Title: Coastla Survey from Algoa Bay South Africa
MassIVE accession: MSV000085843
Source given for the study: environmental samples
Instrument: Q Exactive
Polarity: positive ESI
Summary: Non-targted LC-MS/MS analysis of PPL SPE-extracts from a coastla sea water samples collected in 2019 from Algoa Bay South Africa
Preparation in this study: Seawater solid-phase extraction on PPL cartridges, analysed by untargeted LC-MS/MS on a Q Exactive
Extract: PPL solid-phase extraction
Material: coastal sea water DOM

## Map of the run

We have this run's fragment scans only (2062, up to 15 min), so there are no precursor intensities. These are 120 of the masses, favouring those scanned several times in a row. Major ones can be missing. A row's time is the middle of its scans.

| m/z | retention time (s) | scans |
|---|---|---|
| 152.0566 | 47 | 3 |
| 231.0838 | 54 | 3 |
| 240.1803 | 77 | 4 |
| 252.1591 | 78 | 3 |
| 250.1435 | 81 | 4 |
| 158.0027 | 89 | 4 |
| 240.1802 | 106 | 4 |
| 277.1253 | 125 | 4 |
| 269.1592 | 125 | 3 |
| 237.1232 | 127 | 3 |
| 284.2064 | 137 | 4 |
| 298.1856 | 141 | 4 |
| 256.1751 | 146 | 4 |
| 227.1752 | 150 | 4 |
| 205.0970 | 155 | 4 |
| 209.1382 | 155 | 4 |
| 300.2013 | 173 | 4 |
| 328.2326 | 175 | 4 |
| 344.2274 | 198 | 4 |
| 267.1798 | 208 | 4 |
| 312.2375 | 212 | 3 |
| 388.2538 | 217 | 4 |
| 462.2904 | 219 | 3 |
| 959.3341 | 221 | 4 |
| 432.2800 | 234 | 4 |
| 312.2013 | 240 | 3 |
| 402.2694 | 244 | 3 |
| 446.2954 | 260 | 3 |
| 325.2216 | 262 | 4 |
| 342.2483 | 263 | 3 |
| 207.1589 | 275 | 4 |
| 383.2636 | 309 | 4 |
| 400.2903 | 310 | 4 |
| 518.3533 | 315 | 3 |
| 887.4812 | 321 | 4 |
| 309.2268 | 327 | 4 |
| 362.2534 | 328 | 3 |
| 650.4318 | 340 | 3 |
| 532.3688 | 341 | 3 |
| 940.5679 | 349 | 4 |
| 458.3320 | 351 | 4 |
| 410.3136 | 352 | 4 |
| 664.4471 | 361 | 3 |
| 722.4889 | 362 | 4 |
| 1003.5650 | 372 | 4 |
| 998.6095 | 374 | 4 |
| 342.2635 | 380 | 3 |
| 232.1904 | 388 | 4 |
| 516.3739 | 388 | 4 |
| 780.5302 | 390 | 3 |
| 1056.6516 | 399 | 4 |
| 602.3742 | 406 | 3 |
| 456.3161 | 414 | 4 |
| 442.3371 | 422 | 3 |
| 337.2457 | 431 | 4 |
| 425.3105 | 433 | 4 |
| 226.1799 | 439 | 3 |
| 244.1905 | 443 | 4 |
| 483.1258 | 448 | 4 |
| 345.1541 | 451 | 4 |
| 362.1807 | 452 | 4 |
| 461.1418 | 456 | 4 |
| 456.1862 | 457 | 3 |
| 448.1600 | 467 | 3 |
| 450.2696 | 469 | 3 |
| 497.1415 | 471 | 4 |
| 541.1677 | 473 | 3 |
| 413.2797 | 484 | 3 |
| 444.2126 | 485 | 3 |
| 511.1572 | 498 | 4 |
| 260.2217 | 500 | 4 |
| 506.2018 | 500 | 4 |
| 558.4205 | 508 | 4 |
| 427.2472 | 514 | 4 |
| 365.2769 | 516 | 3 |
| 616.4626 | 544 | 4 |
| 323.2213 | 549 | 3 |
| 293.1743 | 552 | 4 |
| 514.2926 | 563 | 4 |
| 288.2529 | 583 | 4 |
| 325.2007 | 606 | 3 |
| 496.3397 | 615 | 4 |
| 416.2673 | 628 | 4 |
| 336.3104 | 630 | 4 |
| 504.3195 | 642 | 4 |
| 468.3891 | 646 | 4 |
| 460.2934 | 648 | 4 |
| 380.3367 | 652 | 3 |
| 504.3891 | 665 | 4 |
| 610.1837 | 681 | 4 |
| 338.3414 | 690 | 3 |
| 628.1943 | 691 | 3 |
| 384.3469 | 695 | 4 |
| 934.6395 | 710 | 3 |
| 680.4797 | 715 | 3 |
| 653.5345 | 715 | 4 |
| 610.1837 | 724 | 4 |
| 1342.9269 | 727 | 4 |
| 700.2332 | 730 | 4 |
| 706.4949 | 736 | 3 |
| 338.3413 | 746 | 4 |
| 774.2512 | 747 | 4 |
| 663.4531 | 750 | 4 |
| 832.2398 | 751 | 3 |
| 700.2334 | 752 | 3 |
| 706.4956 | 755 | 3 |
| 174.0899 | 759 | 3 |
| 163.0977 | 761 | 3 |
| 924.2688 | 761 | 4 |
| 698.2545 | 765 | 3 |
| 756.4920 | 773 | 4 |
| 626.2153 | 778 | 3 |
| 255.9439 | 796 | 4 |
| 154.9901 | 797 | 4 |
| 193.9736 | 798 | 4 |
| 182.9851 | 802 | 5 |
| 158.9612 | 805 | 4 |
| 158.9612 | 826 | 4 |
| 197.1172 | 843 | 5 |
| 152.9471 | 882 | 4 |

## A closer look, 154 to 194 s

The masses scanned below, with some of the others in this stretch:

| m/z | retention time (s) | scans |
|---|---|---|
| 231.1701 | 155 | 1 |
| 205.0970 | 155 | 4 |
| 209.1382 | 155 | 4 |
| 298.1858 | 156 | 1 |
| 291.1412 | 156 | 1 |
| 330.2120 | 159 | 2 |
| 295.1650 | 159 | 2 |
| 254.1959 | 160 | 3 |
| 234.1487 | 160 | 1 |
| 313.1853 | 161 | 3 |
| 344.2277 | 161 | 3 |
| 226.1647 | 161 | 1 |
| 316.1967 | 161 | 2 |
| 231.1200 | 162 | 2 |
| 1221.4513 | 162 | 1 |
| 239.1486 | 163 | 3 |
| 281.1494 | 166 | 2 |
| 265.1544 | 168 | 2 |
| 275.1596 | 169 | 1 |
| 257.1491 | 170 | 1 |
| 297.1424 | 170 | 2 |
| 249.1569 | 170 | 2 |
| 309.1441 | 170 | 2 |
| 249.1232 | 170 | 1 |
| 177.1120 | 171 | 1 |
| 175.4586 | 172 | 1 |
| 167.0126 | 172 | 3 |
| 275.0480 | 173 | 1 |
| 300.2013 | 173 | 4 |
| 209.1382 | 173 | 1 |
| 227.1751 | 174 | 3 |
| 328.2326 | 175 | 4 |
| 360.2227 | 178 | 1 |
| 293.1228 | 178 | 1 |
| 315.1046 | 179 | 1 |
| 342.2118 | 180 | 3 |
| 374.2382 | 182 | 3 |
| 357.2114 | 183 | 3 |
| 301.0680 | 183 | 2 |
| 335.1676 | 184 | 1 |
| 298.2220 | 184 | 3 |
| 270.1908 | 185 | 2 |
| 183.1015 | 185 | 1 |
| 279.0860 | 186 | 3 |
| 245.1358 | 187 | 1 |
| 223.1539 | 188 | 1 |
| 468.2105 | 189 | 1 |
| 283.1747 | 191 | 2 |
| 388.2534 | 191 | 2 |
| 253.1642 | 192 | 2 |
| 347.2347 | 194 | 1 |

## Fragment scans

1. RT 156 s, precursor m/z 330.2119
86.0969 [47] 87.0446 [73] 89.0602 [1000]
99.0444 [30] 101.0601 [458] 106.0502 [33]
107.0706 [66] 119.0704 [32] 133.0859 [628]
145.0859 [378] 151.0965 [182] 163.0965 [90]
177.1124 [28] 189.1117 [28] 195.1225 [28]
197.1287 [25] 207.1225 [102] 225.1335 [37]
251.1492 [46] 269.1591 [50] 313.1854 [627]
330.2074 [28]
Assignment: Ion C13H32NO8+, likely [M+NH4]+ of C13H28O8; structure open.
Chance of each structure for C13H28O8 [M+NH4]+:
  OCCOCCOCCOCC(O)COCCOCCO (in silico): 7%
  OCCOCCOCCOCCOCC(O)COCCO (in silico): 4%
  pentaerythritol ethoxylate (3/4 EO/OH), OCCOCC(COCCO)(COCCO)COCCO: 3%
  other: 86%
Assigned peaks:
  m/z 313.1854 C13H29O8+ (loss of NH3)
  m/z 251.1492 C11H23O6+
  m/z 163.0965 C7H15O4+
  m/z 151.0965 C6H15O4+ (loss of C7H17NO4)
  m/z 145.0859 C7H13O3+
  m/z 133.0859 C6H13O3+
  m/z 107.0706 C4H11O3+
  m/z 101.0601 C5H9O2+
  m/z 89.0602 C4H9O2+
  m/z 87.0446 C4H7O2+

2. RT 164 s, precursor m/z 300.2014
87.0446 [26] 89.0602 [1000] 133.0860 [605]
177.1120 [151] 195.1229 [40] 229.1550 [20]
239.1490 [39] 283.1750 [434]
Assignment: C12H26O7, seen as [M+NH4]+; assigned to Hexaethylene glycol, OCCOCCOCCOCCOCCOCCO.
Chance of each structure for C12H26O7 [M+NH4]+:
  Hexaethylene glycol, OCCOCCOCCOCCOCCOCCO: 95%
  other: 5%
Assigned peaks:
  m/z 283.1750 C12H27O7+ (loss of NH3)
  m/z 133.0860 C6H13O3+
  m/z 89.0602 C4H9O2+

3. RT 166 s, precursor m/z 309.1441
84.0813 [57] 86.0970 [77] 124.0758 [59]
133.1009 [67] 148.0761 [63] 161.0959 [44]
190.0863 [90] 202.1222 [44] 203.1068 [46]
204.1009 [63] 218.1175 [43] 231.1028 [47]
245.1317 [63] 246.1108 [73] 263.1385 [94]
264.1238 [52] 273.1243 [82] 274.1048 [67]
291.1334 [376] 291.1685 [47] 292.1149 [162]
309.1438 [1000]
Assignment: Ion formula C15H21N2O5+; adduct and structure open.
Assigned peaks:
  m/z 309.1438 C15H21N2O5+ (precursor)
  m/z 273.1243 C15H17N2O3+ (loss of 2 H2O)
  m/z 264.1238 C14H18NO4+ (loss of CH3NO)
  m/z 231.1028 C14H15O3+ (loss of CH6N2O2)
  m/z 218.1175 C13H16NO2+ (loss of C2H5NO3)
  m/z 203.1068 C13H15O2+ (loss of C2H6N2O3)
  m/z 202.1222 C13H16NO+ (loss of C2H5NO4)
  m/z 190.0863 C11H12NO2+ (loss of C4H9NO3)
  m/z 161.0959 C11H13O+ (loss of C4H8N2O4)
  m/z 148.0761 C9H10NO+ (loss of C6H11NO4)
  m/z 133.1009 C10H13+ (loss of C5H8N2O5)
  m/z 124.0758 C7H10NO+ (loss of C8H11NO4)
  m/z 86.0970 C5H12N+
  m/z 84.0813 C5H10N+

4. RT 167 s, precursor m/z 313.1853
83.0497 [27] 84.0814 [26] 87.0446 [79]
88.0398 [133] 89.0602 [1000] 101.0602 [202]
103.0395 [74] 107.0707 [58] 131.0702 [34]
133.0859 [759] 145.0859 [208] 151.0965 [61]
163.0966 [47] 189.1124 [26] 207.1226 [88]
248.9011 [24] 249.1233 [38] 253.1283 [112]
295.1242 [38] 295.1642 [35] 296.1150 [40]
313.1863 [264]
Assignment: Elutes with scan 1, and the two masses fit one molecule, C13H28O8, as [M+NH4]+ there and [M+H]+ here. So this ion is probably C13H29O8+.
Assigned peaks:
  m/z 313.1863 C13H29O8+ (precursor)
  m/z 253.1283 C10H21O7+ (loss of C3H8O)
  m/z 207.1226 C9H19O5+ (loss of C4H10O3)
  m/z 163.0966 C7H15O4+ (loss of C6H14O4)
  m/z 151.0965 C6H15O4+ (loss of C7H14O4)
  m/z 145.0859 C7H13O3+
  m/z 133.0859 C6H13O3+ (loss of C7H16O5)
  m/z 107.0707 C4H11O3+
  m/z 103.0395 C4H7O3+
  m/z 101.0602 C5H9O2+
  m/z 89.0602 C4H9O2+
  m/z 87.0446 C4H7O2+

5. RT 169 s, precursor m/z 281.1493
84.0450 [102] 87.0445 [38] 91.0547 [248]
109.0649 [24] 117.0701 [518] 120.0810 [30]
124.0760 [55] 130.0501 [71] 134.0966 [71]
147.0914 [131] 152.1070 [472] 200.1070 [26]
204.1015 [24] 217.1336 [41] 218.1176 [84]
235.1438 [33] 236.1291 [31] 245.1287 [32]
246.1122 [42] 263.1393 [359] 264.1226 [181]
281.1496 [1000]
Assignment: Ion C14H21N2O4+, likely [M+H]+ of C14H20N2O4; structure open.
Assigned peaks:
  m/z 281.1496 C14H21N2O4+ (precursor)
  m/z 263.1393 C14H19N2O3+ (loss of H2O)
  m/z 246.1122 C14H16NO3+ (loss of H2O + NH3)
  m/z 245.1287 C14H17N2O2+ (loss of 2 H2O)
  m/z 236.1291 C13H18NO3+ (loss of CH3NO)
  m/z 235.1438 C13H19N2O2+ (loss of CH2O2)
  m/z 218.1176 C13H16NO2+ (loss of CH5NO2)
  m/z 217.1336 C13H17N2O+ (loss of CH2O2 + H2O)
  m/z 204.1015 C12H14NO2+ (loss of C2H7NO2)
  m/z 200.1070 C13H14NO+
  m/z 152.1070 C9H14NO+ (loss of C5H7NO3)
  m/z 147.0914 C9H11N2+ (loss of C5H10O4)
  m/z 134.0966 C9H12N+ (loss of C5H9NO4)
  m/z 130.0501 C5H8NO3+ (loss of C9H13NO)
  m/z 124.0760 C7H10NO+ (loss of C7H11NO3)
  m/z 120.0810 C8H10N+ (loss of C6H11NO4)
  m/z 117.0701 C9H9+ (loss of C5H12N2O4)
  m/z 109.0649 C7H9O+ (loss of C7H12N2O3)
  m/z 91.0547 C7H7+ (loss of C7H14N2O4)
  m/z 87.0445 C4H7O2+ (loss of C10H14N2O2)
  m/z 84.0450 C4H6NO+ (loss of C10H15NO3)

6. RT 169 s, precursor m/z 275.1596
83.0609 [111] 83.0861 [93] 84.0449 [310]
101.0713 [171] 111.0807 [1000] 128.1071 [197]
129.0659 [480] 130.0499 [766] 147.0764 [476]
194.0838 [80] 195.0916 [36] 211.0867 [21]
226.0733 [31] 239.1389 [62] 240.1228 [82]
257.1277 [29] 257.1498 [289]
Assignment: Ion C12H23N2O5+, likely [M+H]+ of C12H22N2O5; structure open. Likely class: Carboxylic acids and derivatives.
Assigned peaks:
  m/z 257.1498 C12H21N2O4+ (loss of H2O)
  m/z 240.1228 C12H18NO4+ (loss of H2O + NH3)
  m/z 239.1389 C12H19N2O3+ (loss of 2 H2O)
  m/z 147.0764 C5H11N2O3+ (loss of C7H12O2)
  m/z 130.0499 C5H8NO3+ (loss of C7H15NO2)
  m/z 129.0659 C5H9N2O2+ (loss of C7H14O3)
  m/z 128.1071 C7H14NO+ (loss of C5H9NO4)
  m/z 111.0807 C7H11O+ (loss of C5H12N2O4)
  m/z 101.0713 C4H9N2O+ (loss of C8H14O4)
  m/z 84.0449 C4H6NO+ (loss of C8H17NO4)
  m/z 83.0861 C6H11+ (loss of C6H12N2O5)
  m/z 83.0609 C4H7N2+ (loss of C8H16O5)

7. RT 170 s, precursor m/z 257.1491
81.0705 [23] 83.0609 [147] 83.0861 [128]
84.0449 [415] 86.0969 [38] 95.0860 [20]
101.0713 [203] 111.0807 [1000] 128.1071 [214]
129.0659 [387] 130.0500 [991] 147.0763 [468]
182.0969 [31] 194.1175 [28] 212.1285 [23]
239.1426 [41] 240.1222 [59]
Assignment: Comes out with scan 6, and the two masses fit one molecule, C12H22N2O5, as [M+H]+ there and [M+H-H2O]+ here. The ion is then C12H21N2O4+.
Assigned peaks:
  m/z 147.0763 C5H11N2O3+ (loss of C7H10O)
  m/z 130.0500 C5H8NO3+ (loss of C7H13NO)
  m/z 129.0659 C5H9N2O2+ (loss of C7H12O2)
  m/z 128.1071 C7H14NO+ (loss of C5H7NO3)
  m/z 111.0807 C7H11O+ (loss of C5H10N2O3)
  m/z 101.0713 C4H9N2O+ (loss of C8H12O3)
  m/z 84.0449 C4H6NO+ (loss of C8H15NO3)
  m/z 83.0861 C6H11+ (loss of C6H10N2O4)
  m/z 83.0609 C4H7N2+ (loss of C8H14O4)

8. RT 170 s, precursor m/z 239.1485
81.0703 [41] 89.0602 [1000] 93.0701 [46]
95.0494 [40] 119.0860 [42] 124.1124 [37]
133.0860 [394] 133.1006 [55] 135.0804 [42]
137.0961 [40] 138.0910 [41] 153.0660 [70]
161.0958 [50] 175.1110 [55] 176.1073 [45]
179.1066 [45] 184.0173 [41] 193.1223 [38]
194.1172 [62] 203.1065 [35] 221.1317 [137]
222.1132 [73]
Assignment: Candidate ion formulas, none certain: C10H23O6+ 0.67. The first would be C10H22O6 as [M+H]+. Under C10H23O6+: fragment formulas: 135.0804 C9H11O+, 133.0860 C6H13O3+, 119.0860 C9H11+, 93.0701 C7H9+, 89.0602 C4H9O2+, 81.0703 C6H9+.

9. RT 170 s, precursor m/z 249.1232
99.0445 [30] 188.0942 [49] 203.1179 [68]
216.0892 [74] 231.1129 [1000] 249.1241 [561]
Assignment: Ion C13H17N2O3+, likely [M+H]+ of C13H16N2O3; structure open.
Assigned peaks:
  m/z 249.1241 C13H17N2O3+ (precursor)
  m/z 231.1129 C13H15N2O2+ (loss of H2O)
  m/z 203.1179 C12H15N2O+ (loss of CH2O2)

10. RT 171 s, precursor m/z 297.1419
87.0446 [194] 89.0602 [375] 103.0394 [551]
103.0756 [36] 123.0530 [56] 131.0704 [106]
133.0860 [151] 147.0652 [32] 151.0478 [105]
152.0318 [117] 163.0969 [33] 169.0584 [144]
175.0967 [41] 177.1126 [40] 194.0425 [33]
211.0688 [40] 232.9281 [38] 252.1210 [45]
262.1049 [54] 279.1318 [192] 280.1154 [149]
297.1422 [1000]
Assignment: Appears at about the same time as scan 6, and the two masses fit one molecule, C12H22N2O5, as [M+H]+ there and [M+Na]+ here. So this ion is probably C12H22N2NaO5+.
Assigned peaks:
  m/z 297.1422 C12H22N2NaO5+ (precursor)
  m/z 280.1154 C12H19NNaO5+ (loss of NH3)
  m/z 279.1318 C12H20N2NaO4+ (loss of H2O)
  m/z 252.1210 C11H19NNaO4+ (loss of CH3NO)
  m/z 211.0688 C7H12N2NaO4+ (loss of C5H10O)
  m/z 194.0425 C7H9NNaO4+ (loss of C5H13NO)
  m/z 177.1126 C8H17O4+ (loss of C4H5N2NaO)
  m/z 175.0967 C8H15O4+ (loss of C4H7N2NaO)
  m/z 169.0584 C5H10N2NaO3+ (loss of C7H12O2)
  m/z 163.0969 C7H15O4+ (loss of C5H7N2NaO)
  m/z 152.0318 C5H7NNaO3+ (loss of C7H15NO2)
  m/z 151.0478 C5H8N2NaO2+ (loss of C7H14O3)
  m/z 147.0652 C6H11O4+ (loss of C6H11N2NaO)
  m/z 133.0860 C6H13O3+ (loss of C6H9N2NaO2)
  m/z 131.0704 C6H11O3+ (loss of C6H11N2NaO2)
  m/z 123.0530 C4H8N2NaO+ (loss of C8H14O4)
  m/z 103.0756 C5H11O2+ (loss of C7H11N2NaO3)
  m/z 103.0394 C4H7O3+ (loss of C8H15N2NaO2)
  m/z 89.0602 C4H9O2+
  m/z 87.0446 C4H7O2+

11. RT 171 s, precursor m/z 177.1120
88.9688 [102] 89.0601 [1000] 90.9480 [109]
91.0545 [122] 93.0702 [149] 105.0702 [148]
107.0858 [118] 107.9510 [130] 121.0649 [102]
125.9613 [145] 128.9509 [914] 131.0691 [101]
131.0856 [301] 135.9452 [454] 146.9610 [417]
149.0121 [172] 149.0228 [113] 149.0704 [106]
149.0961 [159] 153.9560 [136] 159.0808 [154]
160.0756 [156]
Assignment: The ion at 89.0601 would be the monomer if this is a proton-bound dimer. Low-mass fragments fit 89.0601 C4H9O2+. Often a marker: 89.0601 (polyethylene glycol unit); isomers are possible.

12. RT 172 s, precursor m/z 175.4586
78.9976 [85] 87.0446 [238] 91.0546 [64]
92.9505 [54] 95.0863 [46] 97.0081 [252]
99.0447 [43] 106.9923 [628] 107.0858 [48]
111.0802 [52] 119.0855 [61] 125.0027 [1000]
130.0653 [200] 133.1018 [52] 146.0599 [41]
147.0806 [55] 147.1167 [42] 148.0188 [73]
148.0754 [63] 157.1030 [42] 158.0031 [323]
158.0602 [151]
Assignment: Unknown.

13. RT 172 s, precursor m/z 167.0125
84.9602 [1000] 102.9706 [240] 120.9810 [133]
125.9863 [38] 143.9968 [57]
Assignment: Likely inorganic or metal-containing ion.

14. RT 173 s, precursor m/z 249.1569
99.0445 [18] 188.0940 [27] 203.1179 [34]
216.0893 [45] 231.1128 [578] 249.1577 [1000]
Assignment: Ion formula probably C12H22N2NaO2+. This ion alone may not settle the call.

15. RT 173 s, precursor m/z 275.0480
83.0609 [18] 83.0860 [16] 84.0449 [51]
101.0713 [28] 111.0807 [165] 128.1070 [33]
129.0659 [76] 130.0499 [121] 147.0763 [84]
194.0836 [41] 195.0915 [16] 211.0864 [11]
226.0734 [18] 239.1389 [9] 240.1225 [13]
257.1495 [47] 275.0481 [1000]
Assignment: Ion formula C13H11N2O3S+; adduct and structure open.

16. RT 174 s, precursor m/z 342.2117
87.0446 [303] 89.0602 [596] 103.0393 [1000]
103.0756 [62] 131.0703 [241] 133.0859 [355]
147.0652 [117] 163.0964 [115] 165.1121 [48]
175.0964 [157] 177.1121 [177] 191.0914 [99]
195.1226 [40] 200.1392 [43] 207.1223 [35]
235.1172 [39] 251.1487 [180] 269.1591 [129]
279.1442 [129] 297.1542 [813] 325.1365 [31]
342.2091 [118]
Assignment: Tentatively CCOC(=O)COCCOCCOCCOCCOCCO or a related isomer (C14H28O8, [M+NH4]+).
Chance of each structure for C14H28O8 [M+NH4]+:
  CCOC(=O)COCCOCCOCCOCCOCCO: 42%
  other: 58%
Assigned peaks:
  m/z 342.2091 C14H32NO8+ (precursor)
  m/z 297.1542 C12H25O8+ (loss of C2H7N)
  m/z 279.1442 C12H23O7+
  m/z 269.1591 C11H25O7+ (loss of C3H7NO)
  m/z 251.1487 C11H23O6+ (loss of C3H9NO2)
  m/z 177.1121 C8H17O4+ (loss of C6H15NO4)
  m/z 175.0964 C8H15O4+
  m/z 165.1121 C7H17O4+ (loss of C7H15NO4)
  m/z 163.0964 C7H15O4+ (loss of C7H17NO4)
  m/z 147.0652 C6H11O4+
  m/z 133.0859 C6H13O3+
  m/z 131.0703 C6H11O3+
  m/z 103.0756 C5H11O2+
  m/z 103.0393 C4H7O3+
  m/z 89.0602 C4H9O2+
  m/z 87.0446 C4H7O2+

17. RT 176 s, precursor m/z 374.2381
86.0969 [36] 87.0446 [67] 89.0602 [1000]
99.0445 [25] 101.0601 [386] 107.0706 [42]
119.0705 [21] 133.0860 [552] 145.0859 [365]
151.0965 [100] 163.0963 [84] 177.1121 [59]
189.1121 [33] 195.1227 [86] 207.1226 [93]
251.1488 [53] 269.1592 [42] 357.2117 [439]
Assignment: Tentatively 1,3-bis[2-[2-(2-hydroxyethoxy)ethoxy]ethoxy]propan-2-ol, OCCOCCOCCOCC(O)COCCOCCOCCO or a related isomer (C15H32O9, [M+NH4]+). Likely class: Glycerolipids.
Chance of each structure for C15H32O9 [M+NH4]+:
  1,3-bis[2-[2-(2-hydroxyethoxy)ethoxy]ethoxy]propan-2-ol, OCCOCCOCCOCC(O)COCCOCCOCCO: 32%
  OCCOCCOCC(COCCOCCO)OCCOCCO: 7%
  OCCOCCOCCOCCOCCOCCOCC(O)CO: 4%
  other: 57%
Assigned peaks:
  m/z 357.2117 C15H33O9+ (loss of NH3)
  m/z 269.1592 C11H25O7+ (loss of C4H11NO2)
  m/z 195.1227 C8H19O5+ (loss of C7H17NO4)
  m/z 177.1121 C8H17O4+
  m/z 163.0963 C7H15O4+
  m/z 151.0965 C6H15O4+
  m/z 145.0859 C7H13O3+
  m/z 133.0860 C6H13O3+
  m/z 107.0706 C4H11O3+
  m/z 101.0601 C5H9O2+
  m/z 89.0602 C4H9O2+
  m/z 87.0446 C4H7O2+

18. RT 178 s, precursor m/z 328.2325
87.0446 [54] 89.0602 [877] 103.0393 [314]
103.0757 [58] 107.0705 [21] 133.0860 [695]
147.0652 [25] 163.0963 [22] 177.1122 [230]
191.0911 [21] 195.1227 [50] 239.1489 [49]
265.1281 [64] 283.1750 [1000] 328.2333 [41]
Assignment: Ion C14H34NO7+, likely [M+NH4]+ of C14H30O7; structure open. Likely class: Organooxygen compounds.
Chance of each structure for C14H30O7 [M+NH4]+:
  CCOCCOCCOCCOCCOCCOCCO: 38%
  CCC(O)COCCOCCOCCOCCOCCO: 4%
  other: 58%
Assigned peaks:
  m/z 328.2333 C14H34NO7+ (precursor)
  m/z 283.1750 C12H27O7+ (loss of C2H7N)
  m/z 239.1489 C10H23O6+ (loss of C4H11NO)
  m/z 195.1227 C8H19O5+ (loss of C6H15NO2)
  m/z 177.1122 C8H17O4+
  m/z 133.0860 C6H13O3+
  m/z 103.0757 C5H11O2+
  m/z 103.0393 C4H7O3+
  m/z 89.0602 C4H9O2+
  m/z 87.0446 C4H7O2+

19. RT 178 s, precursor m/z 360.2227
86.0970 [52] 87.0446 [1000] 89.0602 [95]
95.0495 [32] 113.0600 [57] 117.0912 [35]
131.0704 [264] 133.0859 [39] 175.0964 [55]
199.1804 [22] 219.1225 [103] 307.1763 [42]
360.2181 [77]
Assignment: Ion formula probably C14H34NO9+. This ion alone may not settle the call.
Assigned peaks:
  m/z 307.1763 C14H27O7+ (loss of 2 H2O + NH3)
  m/z 175.0964 C8H15O4+
  m/z 131.0704 C6H11O3+
  m/z 113.0600 C6H9O2+
  m/z 89.0602 C4H9O2+
  m/z 87.0446 C4H7O2+
  m/z 86.0970 C5H12N+

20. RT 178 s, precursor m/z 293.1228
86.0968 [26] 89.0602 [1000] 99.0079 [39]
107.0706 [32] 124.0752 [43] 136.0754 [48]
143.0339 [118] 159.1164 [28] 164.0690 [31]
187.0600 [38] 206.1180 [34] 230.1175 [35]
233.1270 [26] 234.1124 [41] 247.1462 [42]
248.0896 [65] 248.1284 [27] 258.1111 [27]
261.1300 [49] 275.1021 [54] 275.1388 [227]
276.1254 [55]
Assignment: Ion C12H21O8+, likely [M+H]+ of C12H20O8; structure open.
Chance of each structure for C12H20O8 [M+H]+:
  bis[2-(2-hydroxyethoxy)ethyl] (Z)-but-2-enedioate, O=C(C=CC(=O)OCCOCCO)OCCOCCO: 49%
  bis(4,4-dihydroxybutyl) (Z)-but-2-enedioate, O=C(C=CC(=O)OCCCC(O)O)OCCCC(O)O: 4%
  other: 47%
Assigned peaks:
  m/z 143.0339 C6H7O4+ (loss of C6H14O4)
  m/z 89.0602 C4H9O2+

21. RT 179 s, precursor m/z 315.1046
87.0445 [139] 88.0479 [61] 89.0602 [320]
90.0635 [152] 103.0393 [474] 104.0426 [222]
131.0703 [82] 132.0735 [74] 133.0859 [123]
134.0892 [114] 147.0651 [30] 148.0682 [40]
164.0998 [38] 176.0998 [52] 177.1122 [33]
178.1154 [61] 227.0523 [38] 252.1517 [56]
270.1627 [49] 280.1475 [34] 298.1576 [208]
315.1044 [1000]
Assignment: Appears at about the same time as scan 20, and together they fit one molecule, C12H20O8, as [M+H]+ there and [M+Na]+ here. So this ion is probably C12H20NaO8+.
Assigned peaks:
  m/z 315.1044 C12H20NaO8+ (precursor)
  m/z 227.0523 C8H12NaO6+ (loss of C4H8O2)
  m/z 177.1122 C8H17O4+ (loss of C4H3NaO4)
  m/z 147.0651 C6H11O4+ (loss of C6H9NaO4)
  m/z 133.0859 C6H13O3+ (loss of C6H7NaO5)
  m/z 131.0703 C6H11O3+ (loss of C6H9NaO5)
  m/z 103.0393 C4H7O3+
  m/z 89.0602 C4H9O2+
  m/z 87.0445 C4H7O2+

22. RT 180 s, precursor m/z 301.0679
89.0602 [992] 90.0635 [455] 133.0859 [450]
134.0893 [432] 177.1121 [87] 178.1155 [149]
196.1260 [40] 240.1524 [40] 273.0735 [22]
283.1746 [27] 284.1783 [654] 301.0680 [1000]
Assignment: Ion formula C14H14NaO6+; adduct and structure open. This ion alone may not settle the call.

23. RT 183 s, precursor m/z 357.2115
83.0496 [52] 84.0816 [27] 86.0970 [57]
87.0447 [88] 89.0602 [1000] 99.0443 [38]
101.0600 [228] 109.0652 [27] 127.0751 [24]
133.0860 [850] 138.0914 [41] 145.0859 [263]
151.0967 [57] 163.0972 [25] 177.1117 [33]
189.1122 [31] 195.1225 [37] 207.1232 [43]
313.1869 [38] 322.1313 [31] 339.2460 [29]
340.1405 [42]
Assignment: Comes out with scan 17, and the two masses fit one molecule, C15H32O9, as [M+NH4]+ there and [M+H]+ here. So this ion is probably C15H33O9+.
Chance of each structure for C15H32O9 [M+H]+:
  1,3-bis[2-[2-(2-hydroxyethoxy)ethoxy]ethoxy]propan-2-ol, OCCOCCOCCOCC(O)COCCOCCOCCO: 10%
  OCCOCCOCCOCCOCC(O)COCCOCCO (in silico): 7%
  other: 83%
Assigned peaks:
  m/z 207.1232 C9H19O5+ (loss of C6H14O4)
  m/z 151.0967 C6H15O4+
  m/z 145.0859 C7H13O3+
  m/z 133.0860 C6H13O3+
  m/z 101.0600 C5H9O2+
  m/z 89.0602 C4H9O2+
  m/z 87.0447 C4H7O2+
  m/z 83.0496 C5H7O+

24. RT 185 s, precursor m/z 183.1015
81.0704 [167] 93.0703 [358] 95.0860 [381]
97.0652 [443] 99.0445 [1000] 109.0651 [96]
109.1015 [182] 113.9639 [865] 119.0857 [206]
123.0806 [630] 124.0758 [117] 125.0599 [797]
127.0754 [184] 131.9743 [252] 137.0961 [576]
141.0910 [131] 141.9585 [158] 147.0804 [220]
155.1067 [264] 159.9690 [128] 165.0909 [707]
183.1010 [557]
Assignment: Ion C10H15O3+, likely [M+H]+ of C10H14O3; structure open.
Assigned peaks:
  m/z 183.1010 C10H15O3+ (precursor)
  m/z 165.0909 C10H13O2+ (loss of H2O)
  m/z 155.1067 C9H15O2+ (loss of CO)
  m/z 147.0804 C10H11O+ (loss of 2 H2O)
  m/z 141.0910 C8H13O2+ (loss of C2H2O)
  m/z 137.0961 C9H13O+ (loss of CH2O2)
  m/z 127.0754 C7H11O2+ (loss of C3H4O)
  m/z 125.0599 C7H9O2+ (loss of C3H6O)
  m/z 123.0806 C8H11O+ (loss of C2H4O2)
  m/z 119.0857 C9H11+ (loss of CH2O2 + H2O)
  m/z 109.1015 C8H13+ (loss of C2H2O3)
  m/z 109.0651 C7H9O+ (loss of C3H6O2)
  m/z 99.0445 C5H7O2+ (loss of C5H8O)
  m/z 97.0652 C6H9O+ (loss of C4H6O2)
  m/z 95.0860 C7H11+ (loss of C3H4O3)
  m/z 93.0703 C7H9+ (loss of C3H6O3)
  m/z 81.0704 C6H9+ (loss of C4H6O3)

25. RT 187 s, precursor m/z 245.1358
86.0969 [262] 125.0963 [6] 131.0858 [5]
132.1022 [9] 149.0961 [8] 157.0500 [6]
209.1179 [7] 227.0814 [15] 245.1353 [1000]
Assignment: Ion formula probably C8H17N6O3+. A better scan would help confirm this.
Chance of each structure for C8H16N6O3 [M+H]+:
  COCNc1nc(NCO)nc(NCOC)n1: 25%
  COCN(COC)c1nc(N)nc(NCO)n1: 11%
  other: 64%
Assigned peaks:
  m/z 245.1353 C8H17N6O3+ (precursor)
  m/z 86.0969 C5H12N+ (loss of C3H5N5O3)

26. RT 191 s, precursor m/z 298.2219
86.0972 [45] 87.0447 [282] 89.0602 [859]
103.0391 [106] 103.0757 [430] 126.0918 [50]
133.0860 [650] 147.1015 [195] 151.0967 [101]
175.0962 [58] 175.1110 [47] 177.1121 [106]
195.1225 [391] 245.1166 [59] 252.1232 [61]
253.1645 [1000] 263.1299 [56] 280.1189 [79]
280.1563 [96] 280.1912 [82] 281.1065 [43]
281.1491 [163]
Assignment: Ion C13H32NO6+, likely [M+NH4]+ of C13H28O6; structure open.
Assigned peaks:
  m/z 253.1645 C11H25O6+ (loss of C2H7N)
  m/z 195.1225 C8H19O5+ (loss of C5H13NO)
  m/z 151.0967 C6H15O4+ (loss of C7H17NO2)
  m/z 147.1015 C7H15O3+
  m/z 133.0860 C6H13O3+
  m/z 103.0757 C5H11O2+
  m/z 103.0391 C4H7O3+
  m/z 89.0602 C4H9O2+
  m/z 87.0447 C4H7O2+

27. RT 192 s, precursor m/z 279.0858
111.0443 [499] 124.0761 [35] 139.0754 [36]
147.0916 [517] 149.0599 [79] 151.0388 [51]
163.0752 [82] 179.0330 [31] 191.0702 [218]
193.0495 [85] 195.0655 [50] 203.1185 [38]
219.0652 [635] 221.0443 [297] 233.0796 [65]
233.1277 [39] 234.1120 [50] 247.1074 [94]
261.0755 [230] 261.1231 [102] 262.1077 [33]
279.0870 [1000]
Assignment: Ion formula probably C14H15O6+.
Assigned peaks:
  m/z 279.0870 C14H15O6+ (precursor)
  m/z 261.0755 C14H13O5+ (loss of H2O)
  m/z 221.0443 C11H9O5+ (loss of C3H6O)
  m/z 219.0652 C12H11O4+ (loss of C2H4O2)
  m/z 195.0655 C10H11O4+ (loss of C4H4O2)
  m/z 193.0495 C10H9O4+ (loss of C4H6O2)
  m/z 191.0702 C11H11O3+ (loss of C3H4O3)
  m/z 163.0752 C10H11O2+ (loss of C4H4O4)
  m/z 151.0388 C8H7O3+ (loss of C6H8O3)
  m/z 149.0599 C9H9O2+ (loss of C5H6O4)
  m/z 139.0754 C8H11O2+ (loss of C6H4O4)
  m/z 111.0443 C6H7O2+ (loss of C8H8O4)

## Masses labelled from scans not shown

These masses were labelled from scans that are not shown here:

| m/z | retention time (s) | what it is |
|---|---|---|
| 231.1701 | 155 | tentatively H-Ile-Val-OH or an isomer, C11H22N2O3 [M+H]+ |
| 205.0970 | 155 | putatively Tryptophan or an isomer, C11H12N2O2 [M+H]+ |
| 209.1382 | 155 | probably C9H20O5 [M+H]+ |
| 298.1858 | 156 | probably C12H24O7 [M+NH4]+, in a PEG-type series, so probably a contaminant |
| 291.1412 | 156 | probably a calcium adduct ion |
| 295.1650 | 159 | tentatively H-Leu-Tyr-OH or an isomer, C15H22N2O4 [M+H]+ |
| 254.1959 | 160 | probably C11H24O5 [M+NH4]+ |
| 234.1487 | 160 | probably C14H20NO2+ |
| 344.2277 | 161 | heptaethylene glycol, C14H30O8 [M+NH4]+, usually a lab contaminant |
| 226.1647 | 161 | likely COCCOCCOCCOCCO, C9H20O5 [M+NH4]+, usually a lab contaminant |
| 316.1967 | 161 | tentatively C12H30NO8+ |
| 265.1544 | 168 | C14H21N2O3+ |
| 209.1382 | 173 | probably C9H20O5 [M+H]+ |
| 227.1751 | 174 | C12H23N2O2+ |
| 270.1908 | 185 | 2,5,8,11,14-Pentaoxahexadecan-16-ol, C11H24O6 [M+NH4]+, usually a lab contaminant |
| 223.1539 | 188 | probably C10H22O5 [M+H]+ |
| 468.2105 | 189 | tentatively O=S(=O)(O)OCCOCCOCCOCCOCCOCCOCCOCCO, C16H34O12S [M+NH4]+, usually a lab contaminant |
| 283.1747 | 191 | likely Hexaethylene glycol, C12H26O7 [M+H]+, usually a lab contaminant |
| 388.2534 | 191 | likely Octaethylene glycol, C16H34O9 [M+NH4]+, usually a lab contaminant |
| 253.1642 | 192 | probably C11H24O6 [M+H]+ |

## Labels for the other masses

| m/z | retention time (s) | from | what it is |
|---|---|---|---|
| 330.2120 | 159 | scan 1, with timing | probably [M+NH4]+ of the molecule that gives 313.1853 (C13H28O8) |
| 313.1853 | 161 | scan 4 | probably C13H28O8 [M+H]+ |
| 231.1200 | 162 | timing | probably [M+Na]+ of the molecule that gives 226.1647 (likely COCCOCCOCCOCCO), usually a lab contaminant |
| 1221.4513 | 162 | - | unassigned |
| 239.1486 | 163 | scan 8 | unassigned |
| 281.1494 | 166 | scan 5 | probably C14H20N2O4 [M+H]+ |
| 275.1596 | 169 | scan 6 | probably C12H22N2O5 [M+H]+ |
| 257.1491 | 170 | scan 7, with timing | probably [M+H-H2O]+ of the molecule that gives 275.1596 (C12H22N2O5) |
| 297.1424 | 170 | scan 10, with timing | probably [M+Na]+ of the molecule that gives 275.1596 (C12H22N2O5) |
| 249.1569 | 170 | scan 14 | tentatively C12H22N2NaO2+ |
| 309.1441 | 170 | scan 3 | C15H21N2O5+ |
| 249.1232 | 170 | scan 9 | probably C13H16N2O3 [M+H]+ |
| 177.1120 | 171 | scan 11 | unassigned |
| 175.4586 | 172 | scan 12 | unassigned |
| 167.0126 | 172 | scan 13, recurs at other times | probably an inorganic or metal-containing ion (perhaps background, or a peak's tail) |
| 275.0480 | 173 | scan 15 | probably C13H11N2O3S+ |
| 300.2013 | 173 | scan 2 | Hexaethylene glycol, C12H26O7 [M+NH4]+, usually a lab contaminant |
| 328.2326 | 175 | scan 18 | probably C14H30O7 [M+NH4]+, in a PEG-type series, so probably a contaminant |
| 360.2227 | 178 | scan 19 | tentatively C14H34NO9+ |
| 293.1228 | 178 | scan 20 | probably C12H20O8 [M+H]+ |
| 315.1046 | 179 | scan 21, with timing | probably [M+Na]+ of the molecule that gives 293.1228 (C12H20O8) |
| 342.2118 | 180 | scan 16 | tentatively CCOC(=O)COCCOCCOCCOCCOCCO or an isomer, C14H28O8 [M+NH4]+, usually a lab contaminant |
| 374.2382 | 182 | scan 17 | tentatively 1,3-bis[2-[2-(2-hydroxyethoxy)ethoxy]ethoxy]propan-2-ol or an isomer, C15H32O9 [M+NH4]+, usually a lab contaminant |
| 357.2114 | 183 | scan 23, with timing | probably [M+H]+ of the molecule that gives 374.2382 (C15H32O9), usually a lab contaminant |
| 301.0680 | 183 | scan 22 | probably C14H14NaO6+ |
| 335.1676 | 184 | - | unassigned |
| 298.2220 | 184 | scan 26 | probably C13H28O6 [M+NH4]+ |
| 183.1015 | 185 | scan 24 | probably C10H14O3 [M+H]+ |
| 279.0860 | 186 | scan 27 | tentatively C14H15O6+ |
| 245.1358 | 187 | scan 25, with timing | tentatively C8H17N6O3+, though it may just be [M+Na]+ of the molecule that gives 223.1539 (C10H22O5) |
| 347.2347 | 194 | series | probably an ethoxylated polymer, in a series with steps of C2H4O |

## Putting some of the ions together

- At 161 s, 2 masses probably come from one molecule, C13H28O8: 313.1853 [M+H]+ and 330.2120 [M+NH4]+.
- At 161 s, 2 masses probably come from one molecule, likely COCCOCCOCCOCCO (C9H20O5), usually a lab contaminant: 226.1647 [M+NH4]+ and 231.1200 [M+Na]+.
- At 169 s, 3 masses probably come from one molecule, C12H22N2O5: 275.1596 [M+H]+, 297.1424 [M+Na]+ and 257.1491 [M+H-H2O]+.
- At 178 s, 2 masses probably come from one molecule, C12H20O8: 293.1228 [M+H]+ and 315.1046 [M+Na]+.
- At 182 s, 2 masses probably come from one molecule, tentatively 1,3-bis[2-[2-(2-hydroxyethoxy)ethoxy]ethoxy]propan-2-ol or an isomer (C15H32O9), usually a lab contaminant: 374.2382 [M+NH4]+ and 357.2114 [M+H]+.